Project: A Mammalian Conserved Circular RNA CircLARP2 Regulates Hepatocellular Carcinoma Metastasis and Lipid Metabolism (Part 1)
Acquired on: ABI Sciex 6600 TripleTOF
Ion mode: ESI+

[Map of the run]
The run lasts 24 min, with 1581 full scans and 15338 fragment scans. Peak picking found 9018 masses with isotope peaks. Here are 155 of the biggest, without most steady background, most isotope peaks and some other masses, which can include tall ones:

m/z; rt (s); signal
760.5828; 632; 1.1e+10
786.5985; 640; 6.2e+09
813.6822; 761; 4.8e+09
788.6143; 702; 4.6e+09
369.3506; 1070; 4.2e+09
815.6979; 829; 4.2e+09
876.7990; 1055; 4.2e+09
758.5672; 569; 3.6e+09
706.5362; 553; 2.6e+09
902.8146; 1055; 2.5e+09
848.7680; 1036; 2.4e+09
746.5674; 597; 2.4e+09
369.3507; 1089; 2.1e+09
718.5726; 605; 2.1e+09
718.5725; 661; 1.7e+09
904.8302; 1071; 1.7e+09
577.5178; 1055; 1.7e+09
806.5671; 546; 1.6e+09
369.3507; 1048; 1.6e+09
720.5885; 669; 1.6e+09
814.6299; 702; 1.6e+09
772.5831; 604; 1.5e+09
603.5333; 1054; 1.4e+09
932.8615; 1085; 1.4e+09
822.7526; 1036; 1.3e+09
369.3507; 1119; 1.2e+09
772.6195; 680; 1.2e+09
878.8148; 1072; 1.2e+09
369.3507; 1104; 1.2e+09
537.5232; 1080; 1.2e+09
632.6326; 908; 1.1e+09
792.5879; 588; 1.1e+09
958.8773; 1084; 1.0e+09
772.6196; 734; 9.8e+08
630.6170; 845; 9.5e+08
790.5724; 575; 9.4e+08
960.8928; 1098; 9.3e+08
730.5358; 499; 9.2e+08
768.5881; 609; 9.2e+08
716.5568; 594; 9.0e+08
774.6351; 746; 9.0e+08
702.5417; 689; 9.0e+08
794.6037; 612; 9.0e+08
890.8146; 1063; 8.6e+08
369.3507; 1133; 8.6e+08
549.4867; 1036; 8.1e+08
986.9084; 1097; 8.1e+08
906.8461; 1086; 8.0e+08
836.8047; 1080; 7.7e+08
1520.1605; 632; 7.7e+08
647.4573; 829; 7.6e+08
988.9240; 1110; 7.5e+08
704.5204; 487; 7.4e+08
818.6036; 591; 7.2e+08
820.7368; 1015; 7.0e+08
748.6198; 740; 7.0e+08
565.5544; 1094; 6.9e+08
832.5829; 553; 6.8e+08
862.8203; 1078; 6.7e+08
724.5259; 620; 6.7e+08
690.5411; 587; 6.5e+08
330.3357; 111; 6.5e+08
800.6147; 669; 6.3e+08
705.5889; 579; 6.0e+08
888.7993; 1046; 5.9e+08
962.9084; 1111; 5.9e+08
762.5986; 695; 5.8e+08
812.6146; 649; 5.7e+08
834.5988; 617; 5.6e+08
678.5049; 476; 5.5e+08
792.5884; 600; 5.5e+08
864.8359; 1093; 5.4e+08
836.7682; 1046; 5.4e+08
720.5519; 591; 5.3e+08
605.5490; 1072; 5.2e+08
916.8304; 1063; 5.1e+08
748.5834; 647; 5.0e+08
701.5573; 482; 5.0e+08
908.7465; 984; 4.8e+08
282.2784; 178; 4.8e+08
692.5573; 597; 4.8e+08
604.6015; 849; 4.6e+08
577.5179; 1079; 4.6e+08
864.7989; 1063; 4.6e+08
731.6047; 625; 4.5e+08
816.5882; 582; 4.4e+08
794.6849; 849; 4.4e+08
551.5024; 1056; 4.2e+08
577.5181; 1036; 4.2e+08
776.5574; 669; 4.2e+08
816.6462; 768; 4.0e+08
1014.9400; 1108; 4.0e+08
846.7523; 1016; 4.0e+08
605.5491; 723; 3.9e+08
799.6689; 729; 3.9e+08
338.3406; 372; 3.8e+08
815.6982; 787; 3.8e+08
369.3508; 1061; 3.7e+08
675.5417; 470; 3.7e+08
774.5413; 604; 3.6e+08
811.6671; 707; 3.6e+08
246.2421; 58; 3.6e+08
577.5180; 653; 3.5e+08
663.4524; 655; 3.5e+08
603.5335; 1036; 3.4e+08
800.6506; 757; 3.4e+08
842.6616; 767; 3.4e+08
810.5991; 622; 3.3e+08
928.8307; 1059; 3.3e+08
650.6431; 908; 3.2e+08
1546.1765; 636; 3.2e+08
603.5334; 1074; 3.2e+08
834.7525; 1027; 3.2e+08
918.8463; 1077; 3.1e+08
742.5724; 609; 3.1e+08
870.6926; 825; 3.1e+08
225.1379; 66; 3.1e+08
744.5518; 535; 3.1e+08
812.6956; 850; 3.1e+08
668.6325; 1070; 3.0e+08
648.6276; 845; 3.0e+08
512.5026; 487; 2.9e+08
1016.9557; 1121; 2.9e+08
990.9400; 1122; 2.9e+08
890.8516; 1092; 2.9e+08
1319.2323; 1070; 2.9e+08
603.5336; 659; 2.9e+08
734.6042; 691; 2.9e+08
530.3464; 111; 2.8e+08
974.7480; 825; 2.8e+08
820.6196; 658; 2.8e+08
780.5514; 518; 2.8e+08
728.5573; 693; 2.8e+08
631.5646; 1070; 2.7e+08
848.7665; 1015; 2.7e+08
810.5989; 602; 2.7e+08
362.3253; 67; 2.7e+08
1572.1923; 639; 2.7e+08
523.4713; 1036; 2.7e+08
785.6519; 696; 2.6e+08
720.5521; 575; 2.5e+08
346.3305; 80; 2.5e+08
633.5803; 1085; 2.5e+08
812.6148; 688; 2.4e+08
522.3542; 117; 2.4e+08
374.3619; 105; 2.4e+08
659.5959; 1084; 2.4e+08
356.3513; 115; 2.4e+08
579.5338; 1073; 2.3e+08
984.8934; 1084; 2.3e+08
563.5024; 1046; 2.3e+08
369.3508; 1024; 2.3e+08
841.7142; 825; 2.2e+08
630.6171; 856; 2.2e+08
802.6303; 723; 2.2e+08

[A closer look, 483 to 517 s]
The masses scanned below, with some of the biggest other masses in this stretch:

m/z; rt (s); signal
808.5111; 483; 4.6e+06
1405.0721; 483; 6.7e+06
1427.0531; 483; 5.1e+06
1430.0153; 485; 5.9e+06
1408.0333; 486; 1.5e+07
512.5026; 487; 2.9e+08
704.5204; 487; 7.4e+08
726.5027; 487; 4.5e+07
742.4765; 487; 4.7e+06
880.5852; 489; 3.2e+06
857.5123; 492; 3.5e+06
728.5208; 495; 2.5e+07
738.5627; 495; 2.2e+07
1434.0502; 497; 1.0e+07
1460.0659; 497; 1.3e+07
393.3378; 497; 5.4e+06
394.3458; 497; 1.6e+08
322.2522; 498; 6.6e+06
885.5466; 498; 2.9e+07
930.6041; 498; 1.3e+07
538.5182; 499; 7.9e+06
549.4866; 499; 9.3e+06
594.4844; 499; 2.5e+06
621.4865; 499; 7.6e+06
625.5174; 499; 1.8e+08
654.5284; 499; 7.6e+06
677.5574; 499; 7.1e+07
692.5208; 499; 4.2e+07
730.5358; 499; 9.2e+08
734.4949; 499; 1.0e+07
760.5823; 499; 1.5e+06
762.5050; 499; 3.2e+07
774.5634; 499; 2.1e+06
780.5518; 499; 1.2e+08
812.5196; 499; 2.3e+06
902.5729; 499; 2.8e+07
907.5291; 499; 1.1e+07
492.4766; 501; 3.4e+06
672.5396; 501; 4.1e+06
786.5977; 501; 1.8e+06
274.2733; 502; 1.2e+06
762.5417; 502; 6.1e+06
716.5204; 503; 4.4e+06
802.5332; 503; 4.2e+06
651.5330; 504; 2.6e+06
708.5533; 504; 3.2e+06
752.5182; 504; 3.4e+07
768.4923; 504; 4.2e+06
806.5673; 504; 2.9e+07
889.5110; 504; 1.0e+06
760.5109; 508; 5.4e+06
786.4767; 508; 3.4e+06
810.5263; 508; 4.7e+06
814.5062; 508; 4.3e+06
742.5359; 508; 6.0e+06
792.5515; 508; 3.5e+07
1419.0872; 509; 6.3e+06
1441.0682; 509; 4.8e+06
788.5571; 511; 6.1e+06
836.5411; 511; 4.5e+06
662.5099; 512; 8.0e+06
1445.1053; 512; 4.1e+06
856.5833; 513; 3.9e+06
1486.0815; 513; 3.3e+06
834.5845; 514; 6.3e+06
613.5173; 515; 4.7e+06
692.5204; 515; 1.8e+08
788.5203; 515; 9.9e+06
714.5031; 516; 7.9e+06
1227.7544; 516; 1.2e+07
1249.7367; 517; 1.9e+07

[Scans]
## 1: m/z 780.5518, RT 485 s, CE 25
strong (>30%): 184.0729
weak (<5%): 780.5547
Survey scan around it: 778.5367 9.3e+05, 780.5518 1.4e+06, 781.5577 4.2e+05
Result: Likely formula C44H78NO8P ([M+H]+, ion C44H79NO8P+).
Peaks:
184.0729 C5H15NO4P+
780.5547 precursor

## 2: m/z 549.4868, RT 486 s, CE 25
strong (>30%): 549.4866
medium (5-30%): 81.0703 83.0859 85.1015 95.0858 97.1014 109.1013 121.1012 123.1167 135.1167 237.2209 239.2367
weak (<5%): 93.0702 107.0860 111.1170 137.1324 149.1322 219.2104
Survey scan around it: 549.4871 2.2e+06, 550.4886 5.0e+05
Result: Likely formula C35H66O5 ([M+H-H2O]+, ion C35H65O4+). Class: Glycerolipids.
Peaks:
81.0703 C6H9+
83.0859 C6H11+
85.1015 C6H13+
93.0702 C7H9+
95.0858 C7H11+
97.1014 C7H13+
107.0860 C8H11+
109.1013 C8H13+
111.1170 C8H15+
121.1012 C9H13+
123.1167 C9H15+
135.1167 C10H15+
137.1324 C10H17+
149.1322 C11H17+
219.2104 C16H27+
237.2209 C16H29O+
239.2367 C16H31O+
549.4866 precursor

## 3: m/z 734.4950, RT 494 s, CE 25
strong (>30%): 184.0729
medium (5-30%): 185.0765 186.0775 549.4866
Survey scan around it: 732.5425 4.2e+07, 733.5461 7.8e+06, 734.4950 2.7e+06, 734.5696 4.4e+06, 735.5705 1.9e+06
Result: Likely formula C38H72NO10P ([M+H]+, ion C38H73NO10P+). Class: Glycerophospholipids.
Peaks:
184.0729 C5H15NO4P+
549.4866 C35H65O4+ (loss of C3H8NO6P)

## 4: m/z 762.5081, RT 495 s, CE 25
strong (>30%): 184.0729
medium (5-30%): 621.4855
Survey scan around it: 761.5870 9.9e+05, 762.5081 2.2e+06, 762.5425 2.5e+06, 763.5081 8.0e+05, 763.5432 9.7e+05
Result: Ion formula C43H73NO8P+; adduct and structure open. Class: Glycerophospholipids. This scan alone may not settle the call. The spectrum may be mixed.
Peaks:
184.0729 C5H15NO4P+

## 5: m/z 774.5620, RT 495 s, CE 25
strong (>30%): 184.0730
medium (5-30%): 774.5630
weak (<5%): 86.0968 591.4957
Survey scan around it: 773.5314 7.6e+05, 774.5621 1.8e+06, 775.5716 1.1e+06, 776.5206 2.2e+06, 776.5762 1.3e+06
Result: Likely the lipid PC 34:2;O (C42H80NO9P, [M+H]+).
Peaks:
86.0968 C5H12N+
184.0730 C5H15NO4P+
774.5630 precursor

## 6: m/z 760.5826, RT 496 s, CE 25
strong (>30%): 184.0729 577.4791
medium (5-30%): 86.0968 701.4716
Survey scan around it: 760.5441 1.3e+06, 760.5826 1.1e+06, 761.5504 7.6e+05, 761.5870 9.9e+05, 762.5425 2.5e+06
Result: Likely formula C42H82NO8P ([M+H]+, ion C42H83NO8P+). The spectrum may be mixed.
Peaks:
86.0968 C5H12N+
184.0729 C5H15NO4P+

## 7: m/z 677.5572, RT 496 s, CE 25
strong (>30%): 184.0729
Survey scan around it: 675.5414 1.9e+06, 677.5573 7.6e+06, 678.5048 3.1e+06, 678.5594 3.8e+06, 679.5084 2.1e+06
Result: Likely formula C37H77N2O6P ([M+H]+, ion C37H78N2O6P+).
Peaks:
184.0729 C5H15NO4P+

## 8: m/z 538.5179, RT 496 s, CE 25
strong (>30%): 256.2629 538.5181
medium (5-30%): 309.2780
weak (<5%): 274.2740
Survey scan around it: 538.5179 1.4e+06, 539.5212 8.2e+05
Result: Ion formula C34H68NO3+; adduct and structure open.
Peaks:
256.2629 C16H34NO+
274.2740 C16H36NO2+
538.5181 precursor
Structure candidates for C34H67NO3 [M+H]+, most likely first:
CCCCCCCCC=CCCCCCCCC(=O)OCCN(CCO)CCCCCCCCCCCC (in silico) 13%
other 87%

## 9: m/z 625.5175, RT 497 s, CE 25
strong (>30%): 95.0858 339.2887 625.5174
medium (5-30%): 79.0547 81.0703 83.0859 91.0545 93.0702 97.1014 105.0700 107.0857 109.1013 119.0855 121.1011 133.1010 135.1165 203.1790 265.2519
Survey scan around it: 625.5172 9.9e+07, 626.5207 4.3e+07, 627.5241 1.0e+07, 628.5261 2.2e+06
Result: Ion formula C41H69O4+; adduct and structure open.
Peaks:
79.0547 C6H7+
81.0703 C6H9+
83.0859 C6H11+
91.0545 C7H7+
93.0702 C7H9+
95.0858 C7H11+
97.1014 C7H13+
105.0700 C8H9+
107.0857 C8H11+
109.1013 C8H13+
119.0855 C9H11+
121.1011 C9H13+
133.1010 C10H13+
135.1165 C10H15+
203.1790 C15H23+
265.2519 C18H33O+
339.2887 C21H39O3+
625.5174 precursor

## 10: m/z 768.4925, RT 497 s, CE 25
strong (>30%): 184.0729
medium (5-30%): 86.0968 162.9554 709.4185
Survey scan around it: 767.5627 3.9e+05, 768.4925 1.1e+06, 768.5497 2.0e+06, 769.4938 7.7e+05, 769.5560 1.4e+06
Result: Likely formula C40H76NO8P ([M+K]+, ion C40H76KNO8P+). Class: Glycerophospholipids. This ion alone may not settle the call. The spectrum may be mixed.
Peaks:
86.0968 C5H12N+
162.9554 C2H5KO4P+

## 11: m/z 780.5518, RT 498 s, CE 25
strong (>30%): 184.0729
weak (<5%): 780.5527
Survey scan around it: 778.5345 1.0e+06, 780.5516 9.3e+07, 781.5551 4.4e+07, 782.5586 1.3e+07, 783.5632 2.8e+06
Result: Likely formula C44H78NO8P ([M+H]+, ion C44H79NO8P+). Class: Glycerophospholipids.
Peaks:
184.0729 C5H15NO4P+
780.5527 precursor

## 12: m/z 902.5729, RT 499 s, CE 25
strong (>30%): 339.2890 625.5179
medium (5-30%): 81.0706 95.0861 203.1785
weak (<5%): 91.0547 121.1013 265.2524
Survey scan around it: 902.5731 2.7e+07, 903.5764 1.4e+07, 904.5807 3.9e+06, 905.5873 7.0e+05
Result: PI 38:5, C47H81O13P, [M+NH4]+; phosphatidylinositol by its class-specific fragments. Only the total of carbons and double bonds is known.
Peaks:
81.0706 C6H9+
91.0547 C7H7+
95.0861 C7H11+
121.1013 C9H13+
265.2524 C18H33O+
339.2890 C21H39O3+

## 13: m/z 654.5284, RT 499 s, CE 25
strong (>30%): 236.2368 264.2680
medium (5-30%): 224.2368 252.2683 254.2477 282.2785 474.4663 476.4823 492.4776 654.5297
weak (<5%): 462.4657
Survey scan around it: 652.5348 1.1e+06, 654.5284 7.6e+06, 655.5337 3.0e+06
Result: Ion formula C38H72NO7+; adduct and structure open. Class: Sphingolipids.
Peaks:
224.2368 C15H30N+
236.2368 C16H30N+
252.2683 C17H34N+
254.2477 C16H32NO+
264.2680 C18H34N+
282.2785 C18H36NO+
474.4663 C32H60NO+ (loss of C6H12O6)
476.4823 C32H62NO+ (loss of C6H10O6)
492.4776 C32H62NO2+ (loss of C6H10O5)
654.5297 precursor

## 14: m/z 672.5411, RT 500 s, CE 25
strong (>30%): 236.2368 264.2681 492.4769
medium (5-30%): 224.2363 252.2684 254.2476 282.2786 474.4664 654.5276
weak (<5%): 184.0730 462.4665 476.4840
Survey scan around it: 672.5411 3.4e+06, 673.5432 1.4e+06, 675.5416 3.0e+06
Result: Lipid: HexCer 32:1;O2 (C38H73NO8, [M+H]+).
Peaks:
236.2368 C16H30N+
252.2684 C17H34N+
254.2476 C16H32NO+
264.2681 C18H34N+
282.2786 C18H36NO+
462.4665 C31H60NO+
474.4664 C32H60NO+ (loss of C6H14O7)
476.4840 C32H62NO+ (loss of C6H12O7)
492.4769 C32H62NO2+ (loss of C6H12O6)

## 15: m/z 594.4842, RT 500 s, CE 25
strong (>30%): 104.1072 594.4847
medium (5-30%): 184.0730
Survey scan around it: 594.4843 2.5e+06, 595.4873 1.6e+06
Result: Ion formula C32H69NO6P+; adduct and structure open.
Peaks:
104.1072 C5H14NO+
184.0730 C5H15NO4P+
594.4847 precursor

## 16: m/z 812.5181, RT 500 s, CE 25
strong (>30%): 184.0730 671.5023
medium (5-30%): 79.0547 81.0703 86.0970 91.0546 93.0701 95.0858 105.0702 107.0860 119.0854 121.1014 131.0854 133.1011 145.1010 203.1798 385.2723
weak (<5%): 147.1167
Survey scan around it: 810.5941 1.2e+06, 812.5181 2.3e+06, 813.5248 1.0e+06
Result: Elutes with scan 5, and together they fit one molecule, C42H80NO9P, as [M+H]+ there and [M+K]+ here. Going by this scan only: Ion formula C47H75NO8P+; adduct and structure open. Class: Glycerophospholipids.
Peaks:
79.0547 C6H7+
81.0703 C6H9+
86.0970 C5H12N+
91.0546 C7H7+
93.0701 C7H9+
95.0858 C7H11+
105.0702 C8H9+
107.0860 C8H11+
119.0854 C9H11+
121.1014 C9H13+
131.0854 C10H11+
133.1011 C10H13+
145.1010 C11H13+
147.1167 C11H15+
184.0730 C5H15NO4P+
203.1798 C15H23+
385.2723 C18H42O6P+

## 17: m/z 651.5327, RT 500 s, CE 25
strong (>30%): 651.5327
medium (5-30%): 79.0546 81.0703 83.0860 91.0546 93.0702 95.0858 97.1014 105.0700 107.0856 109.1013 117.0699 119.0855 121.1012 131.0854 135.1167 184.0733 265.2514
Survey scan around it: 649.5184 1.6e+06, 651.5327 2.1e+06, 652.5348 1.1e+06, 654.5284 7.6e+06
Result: Ranked ion formulas (unconfirmed): C43H71O4+ 0.84; C35H75N2O6S+ 0.11. Assuming C43H71O4+: assigned ions: 135.1167 C10H15+, 131.0854 C10H11+, 121.1012 C9H13+, 119.0855 C9H11+, 117.0699 C9H9+, 109.1013 C8H13+, 107.0856 C8H11+, 105.0700 C8H9+, 97.1014 C7H13+, 95.0858 C7H11+, 93.0702 C7H9+, 91.0546 C7H7+, 83.0860 C6H11+, 81.0703 C6H9+, 79.0546 C6H7+. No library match.

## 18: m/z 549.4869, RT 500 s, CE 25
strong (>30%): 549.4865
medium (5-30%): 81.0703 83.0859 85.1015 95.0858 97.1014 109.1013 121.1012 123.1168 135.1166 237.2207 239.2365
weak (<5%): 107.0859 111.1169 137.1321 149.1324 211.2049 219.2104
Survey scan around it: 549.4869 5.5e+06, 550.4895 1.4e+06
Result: Ion formula C35H65O4+; adduct and structure open. Class: Glycerolipids.
Peaks:
81.0703 C6H9+
83.0859 C6H11+
85.1015 C6H13+
95.0858 C7H11+
97.1014 C7H13+
107.0859 C8H11+
109.1013 C8H13+
111.1169 C8H15+
121.1012 C9H13+
123.1168 C9H15+
135.1166 C10H15+
137.1321 C10H17+
149.1324 C11H17+
211.2049 C14H27O+
219.2104 C16H27+
237.2207 C16H29O+
239.2365 C16H31O+
549.4865 precursor

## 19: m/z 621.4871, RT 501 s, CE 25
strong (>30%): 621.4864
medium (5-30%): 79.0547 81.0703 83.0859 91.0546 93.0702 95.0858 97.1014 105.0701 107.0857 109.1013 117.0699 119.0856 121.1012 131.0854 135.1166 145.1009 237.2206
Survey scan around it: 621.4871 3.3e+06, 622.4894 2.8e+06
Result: Likely formula C41H66O5 ([M+H-H2O]+, ion C41H65O4+).
Peaks:
79.0547 C6H7+
81.0703 C6H9+
83.0859 C6H11+
91.0546 C7H7+
93.0702 C7H9+
95.0858 C7H11+
97.1014 C7H13+
105.0701 C8H9+
107.0857 C8H11+
109.1013 C8H13+
117.0699 C9H9+
119.0856 C9H11+
121.1012 C9H13+
131.0854 C10H11+
135.1166 C10H15+
145.1009 C11H13+
237.2206 C16H29O+
621.4864 precursor

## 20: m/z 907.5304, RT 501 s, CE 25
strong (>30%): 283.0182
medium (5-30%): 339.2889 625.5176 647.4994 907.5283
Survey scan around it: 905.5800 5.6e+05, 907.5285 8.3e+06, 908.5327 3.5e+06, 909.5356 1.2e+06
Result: Appears at about the same time as scan 12, and the two masses fit one molecule, C47H81O13P, as [M+NH4]+ there and [M+Na]+ here. That would make the ion C47H81NaO13P+.

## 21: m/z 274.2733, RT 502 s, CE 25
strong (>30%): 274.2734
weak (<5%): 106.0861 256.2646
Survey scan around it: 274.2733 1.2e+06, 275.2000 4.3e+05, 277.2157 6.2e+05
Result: Ion formula C16H36NO2+; adduct and structure open. This scan alone may not settle the call.
Peaks:
106.0861 C4H12NO2+ (loss of C12H24)
256.2646 C16H34NO+ (loss of H2O)
274.2734 precursor

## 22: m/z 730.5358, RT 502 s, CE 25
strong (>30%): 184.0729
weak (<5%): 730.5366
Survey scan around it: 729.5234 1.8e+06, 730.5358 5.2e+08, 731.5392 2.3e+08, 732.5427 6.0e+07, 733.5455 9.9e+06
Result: Ion formula C40H77NO8P+; adduct and structure open.
Peaks:
184.0729 C5H15NO4P+
730.5366 precursor

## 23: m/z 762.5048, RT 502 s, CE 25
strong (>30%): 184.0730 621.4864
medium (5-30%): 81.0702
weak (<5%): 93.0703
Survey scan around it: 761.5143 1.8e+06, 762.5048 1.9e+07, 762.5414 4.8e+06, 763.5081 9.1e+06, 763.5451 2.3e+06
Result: Ion formula C43H73NO8P+; adduct and structure open.
Peaks:
81.0702 C6H9+
93.0703 C7H9+
184.0730 C5H15NO4P+

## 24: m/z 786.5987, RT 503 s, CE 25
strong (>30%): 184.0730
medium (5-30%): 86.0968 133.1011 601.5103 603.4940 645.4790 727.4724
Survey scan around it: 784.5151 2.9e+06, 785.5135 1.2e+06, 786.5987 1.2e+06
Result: [M+H]+ of PC 36:2, C44H84NO8P (rule-based lipid annotation). Only the total of carbons and double bonds is known.
Peaks:
86.0968 C5H12N+
133.1011 C10H13+
184.0730 C5H15NO4P+

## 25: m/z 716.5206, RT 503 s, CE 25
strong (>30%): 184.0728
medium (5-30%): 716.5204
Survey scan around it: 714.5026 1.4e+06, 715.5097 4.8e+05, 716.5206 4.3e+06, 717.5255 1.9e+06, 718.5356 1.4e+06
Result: Likely formula C39H74NO8P ([M+H]+, ion C39H75NO8P+).
Peaks:
184.0728 C5H15NO4P+
716.5204 precursor

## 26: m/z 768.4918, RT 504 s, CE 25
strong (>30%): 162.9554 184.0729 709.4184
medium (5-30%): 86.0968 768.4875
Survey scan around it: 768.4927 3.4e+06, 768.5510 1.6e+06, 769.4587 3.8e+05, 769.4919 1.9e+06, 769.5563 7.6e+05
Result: Elutes with scan 22, and the two masses fit one molecule, C40H76NO8P, as [M+H]+ there and [M+K]+ here. The ion is then C40H76KNO8P+.
Peaks:
86.0968 C5H12N+
162.9554 C2H5KO4P+
768.4875 precursor

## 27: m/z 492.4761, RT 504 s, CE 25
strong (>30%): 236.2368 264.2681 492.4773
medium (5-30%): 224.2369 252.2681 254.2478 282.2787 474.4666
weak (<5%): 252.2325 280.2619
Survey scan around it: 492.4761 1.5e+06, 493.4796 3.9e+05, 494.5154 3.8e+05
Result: Elutes with scan 14, which has this ion among its fragments, so it may be a piece formed before the scan. From this scan alone: Lipid: Cer 32:1;O2 (C32H63NO3, [M+H-H2O]+).
Peaks:
224.2369 C15H30N+
236.2368 C16H30N+
252.2325 C16H30NO+
252.2681 C17H34N+
254.2478 C16H32NO+
264.2681 C18H34N+
282.2787 C18H36NO+
474.4666 C32H60NO+ (loss of H2O)
492.4773 precursor

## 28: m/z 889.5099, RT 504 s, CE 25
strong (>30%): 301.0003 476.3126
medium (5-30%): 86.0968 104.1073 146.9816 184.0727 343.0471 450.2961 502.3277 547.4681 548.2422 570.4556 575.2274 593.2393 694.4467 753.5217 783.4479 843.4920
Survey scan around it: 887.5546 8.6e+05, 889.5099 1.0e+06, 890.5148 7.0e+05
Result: Small ions: 104.1073 C5H14NO+, 86.0968 C5H12N+. No formula scored well. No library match.

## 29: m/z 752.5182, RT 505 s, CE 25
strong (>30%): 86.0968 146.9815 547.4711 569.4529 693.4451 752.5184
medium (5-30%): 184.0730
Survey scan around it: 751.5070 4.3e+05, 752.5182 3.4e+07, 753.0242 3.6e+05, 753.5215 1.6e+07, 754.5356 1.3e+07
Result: Elutes with scan 10, and together they fit one molecule, C40H76NO8P, as [M+K]+ there and [M+Na]+ here. The ion is then C40H76NNaO8P+.
Peaks:
86.0968 C5H12N+
146.9815 C2H5NaO4P+
693.4451 C37H67NaO8P+ (loss of C3H9N)
752.5184 precursor

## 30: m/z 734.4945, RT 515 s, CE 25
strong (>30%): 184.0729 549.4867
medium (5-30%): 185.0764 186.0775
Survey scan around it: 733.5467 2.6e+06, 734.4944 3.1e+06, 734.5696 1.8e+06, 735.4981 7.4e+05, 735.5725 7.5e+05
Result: Fragments are those of a phosphatidylserine. Mass fits PS 32:1, C38H72NO10P, as [M+H]+.
Peaks:
549.4867 C35H65O4+ (loss of C3H8NO6P)

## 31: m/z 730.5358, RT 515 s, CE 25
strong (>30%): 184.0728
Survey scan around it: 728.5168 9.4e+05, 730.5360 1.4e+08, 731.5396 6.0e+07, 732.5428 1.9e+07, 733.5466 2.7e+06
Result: Ion formula C40H77NO8P+; adduct and structure open.
Peaks:
184.0728 C5H15NO4P+

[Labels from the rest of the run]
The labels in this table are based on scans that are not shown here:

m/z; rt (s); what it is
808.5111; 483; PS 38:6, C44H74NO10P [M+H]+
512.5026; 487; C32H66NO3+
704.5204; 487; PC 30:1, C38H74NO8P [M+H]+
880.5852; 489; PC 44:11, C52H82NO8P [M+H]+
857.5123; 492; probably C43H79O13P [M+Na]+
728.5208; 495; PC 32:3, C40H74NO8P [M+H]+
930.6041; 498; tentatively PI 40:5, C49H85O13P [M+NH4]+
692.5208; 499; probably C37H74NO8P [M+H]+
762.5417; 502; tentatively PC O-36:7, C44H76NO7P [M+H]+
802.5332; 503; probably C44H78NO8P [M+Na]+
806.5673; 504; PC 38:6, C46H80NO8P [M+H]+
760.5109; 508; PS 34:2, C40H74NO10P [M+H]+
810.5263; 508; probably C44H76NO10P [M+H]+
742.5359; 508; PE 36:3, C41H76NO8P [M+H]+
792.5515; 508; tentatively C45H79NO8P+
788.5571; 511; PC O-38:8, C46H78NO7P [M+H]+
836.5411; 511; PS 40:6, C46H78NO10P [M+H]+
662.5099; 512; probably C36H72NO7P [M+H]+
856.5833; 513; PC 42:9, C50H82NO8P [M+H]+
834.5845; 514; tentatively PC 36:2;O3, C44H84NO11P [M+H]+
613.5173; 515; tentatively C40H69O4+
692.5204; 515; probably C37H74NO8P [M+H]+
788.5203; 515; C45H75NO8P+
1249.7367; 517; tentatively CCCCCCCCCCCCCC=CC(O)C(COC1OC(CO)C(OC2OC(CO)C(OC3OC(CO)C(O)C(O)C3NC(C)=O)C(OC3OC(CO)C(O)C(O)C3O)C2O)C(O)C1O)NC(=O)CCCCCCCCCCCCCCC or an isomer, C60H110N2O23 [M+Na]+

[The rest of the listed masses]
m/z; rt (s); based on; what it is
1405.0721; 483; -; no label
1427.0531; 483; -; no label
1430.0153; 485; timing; probably [2M+Na]+ of the molecule that gives 704.5204 (PC 30:1)
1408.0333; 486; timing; probably [2M+H]+ of the molecule that gives 704.5204 (PC 30:1)
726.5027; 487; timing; probably [M+Na]+ of the molecule that gives 704.5204 (PC 30:1)
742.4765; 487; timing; probably [M+K]+ of the molecule that gives 704.5204 (PC 30:1)
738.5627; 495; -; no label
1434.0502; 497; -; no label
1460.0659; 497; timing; probably [2M+H]+ of the molecule that gives 730.5358 (C40H76NO8P)
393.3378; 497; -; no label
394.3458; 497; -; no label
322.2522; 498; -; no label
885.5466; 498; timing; probably [M+H]+ of the molecule that gives 902.5729 (PI 38:5)
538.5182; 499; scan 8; C34H68NO3+
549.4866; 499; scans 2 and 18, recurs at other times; probably C35H66O5 [M+H-H2O]+ (perhaps background, or a peak's tail)
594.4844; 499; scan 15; C32H69NO6P+
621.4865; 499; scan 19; probably C41H66O5 [M+H-H2O]+
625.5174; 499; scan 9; C41H69O4+
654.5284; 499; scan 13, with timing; probably [M+H-H2O]+ of the molecule that gives 672.5396 (HexCer 32:1;O2)
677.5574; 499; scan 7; probably C37H77N2O6P [M+H]+
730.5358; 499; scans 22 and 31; C40H77NO8P+, which with 1460.0659 fits [M+H]+ of C40H76NO8P
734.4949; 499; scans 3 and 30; PS 32:1, C38H72NO10P [M+H]+
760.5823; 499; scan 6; probably C42H82NO8P [M+H]+ (the spectrum may be mixed)
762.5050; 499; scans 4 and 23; probably C43H73NO8P+ (the spectrum may be mixed)
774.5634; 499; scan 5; likely PC 34:2;O, C42H80NO9P [M+H]+
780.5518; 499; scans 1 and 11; probably C44H78NO8P [M+H]+
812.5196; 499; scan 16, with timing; C47H75NO8P+, though it may just be [M+K]+ of the molecule that gives 774.5634 (likely PC 34:2;O)
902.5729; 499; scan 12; PI 38:5, C47H81O13P [M+NH4]+
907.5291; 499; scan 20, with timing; probably [M+Na]+ of the molecule that gives 902.5729 (PI 38:5)
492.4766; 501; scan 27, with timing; Cer 32:1;O2, C32H63NO3 [M+H-H2O]+, though it may just be an in-source fragment of the molecule that gives 672.5396 (HexCer 32:1;O2)
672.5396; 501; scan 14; HexCer 32:1;O2, C38H73NO8 [M+H]+
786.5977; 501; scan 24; PC 36:2, C44H84NO8P [M+H]+
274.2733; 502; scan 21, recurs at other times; probably C16H36NO2+ (perhaps background, or a peak's tail)
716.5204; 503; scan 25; probably C39H74NO8P [M+H]+
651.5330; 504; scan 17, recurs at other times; no label (perhaps background, or a peak's tail)
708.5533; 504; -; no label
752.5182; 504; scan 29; probably C40H76NO8P [M+Na]+
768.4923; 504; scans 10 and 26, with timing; probably [M+K]+ of the molecule that gives 752.5182 (C40H76NO8P)
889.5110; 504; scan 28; no label
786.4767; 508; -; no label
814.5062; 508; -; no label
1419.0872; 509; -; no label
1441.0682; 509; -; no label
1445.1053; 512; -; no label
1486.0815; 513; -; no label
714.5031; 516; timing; probably [M+Na]+ of the molecule that gives 692.5204 (C37H74NO8P)
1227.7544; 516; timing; probably [M+H]+ of the molecule that gives 1249.7367 (C60H110N2O23)

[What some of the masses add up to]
- At 487 s, 5 masses probably come from one molecule, PC 30:1 (C38H74NO8P): 704.5204 [M+H]+, 726.5027 [M+Na]+, 742.4765 [M+K]+, 1408.0333 [2M+H]+ and 1430.0153 [2M+Na]+.
- At 499 s, 3 masses probably come from one molecule, PI 38:5 (C47H81O13P): 902.5729 [M+NH4]+, 885.5466 [M+H]+ and 907.5291 [M+Na]+.
- At 499 s, 2 masses probably come from one molecule, C40H76NO8P: 730.5358 [M+H]+ and 1460.0659 [2M+H]+.
- At 501 s, 2 masses probably come from one molecule, HexCer 32:1;O2 (C38H73NO8): 672.5396 [M+H]+ and 654.5284 [M+H-H2O]+.
- At 504 s, 2 masses probably come from one molecule, C40H76NO8P: 752.5182 [M+Na]+ and 768.4923 [M+K]+.
- At 515 s, 2 masses probably come from one molecule, C37H74NO8P: 692.5204 [M+H]+ and 714.5031 [M+Na]+.
- At 517 s, 2 masses probably come from one molecule, tentatively CCCCCCCCCCCCCC=CC(O)C(COC1OC(CO)C(OC2OC(CO)C(OC3OC(CO)C(O)C(O)C3NC(C)=O)C(OC3OC(CO)C(O)C(O)C3O)C2O)C(O)C1O)NC(=O)CCCCCCCCCCCCCCC or an isomer (C60H110N2O23): 1249.7367 [M+Na]+ and 1227.7544 [M+H]+.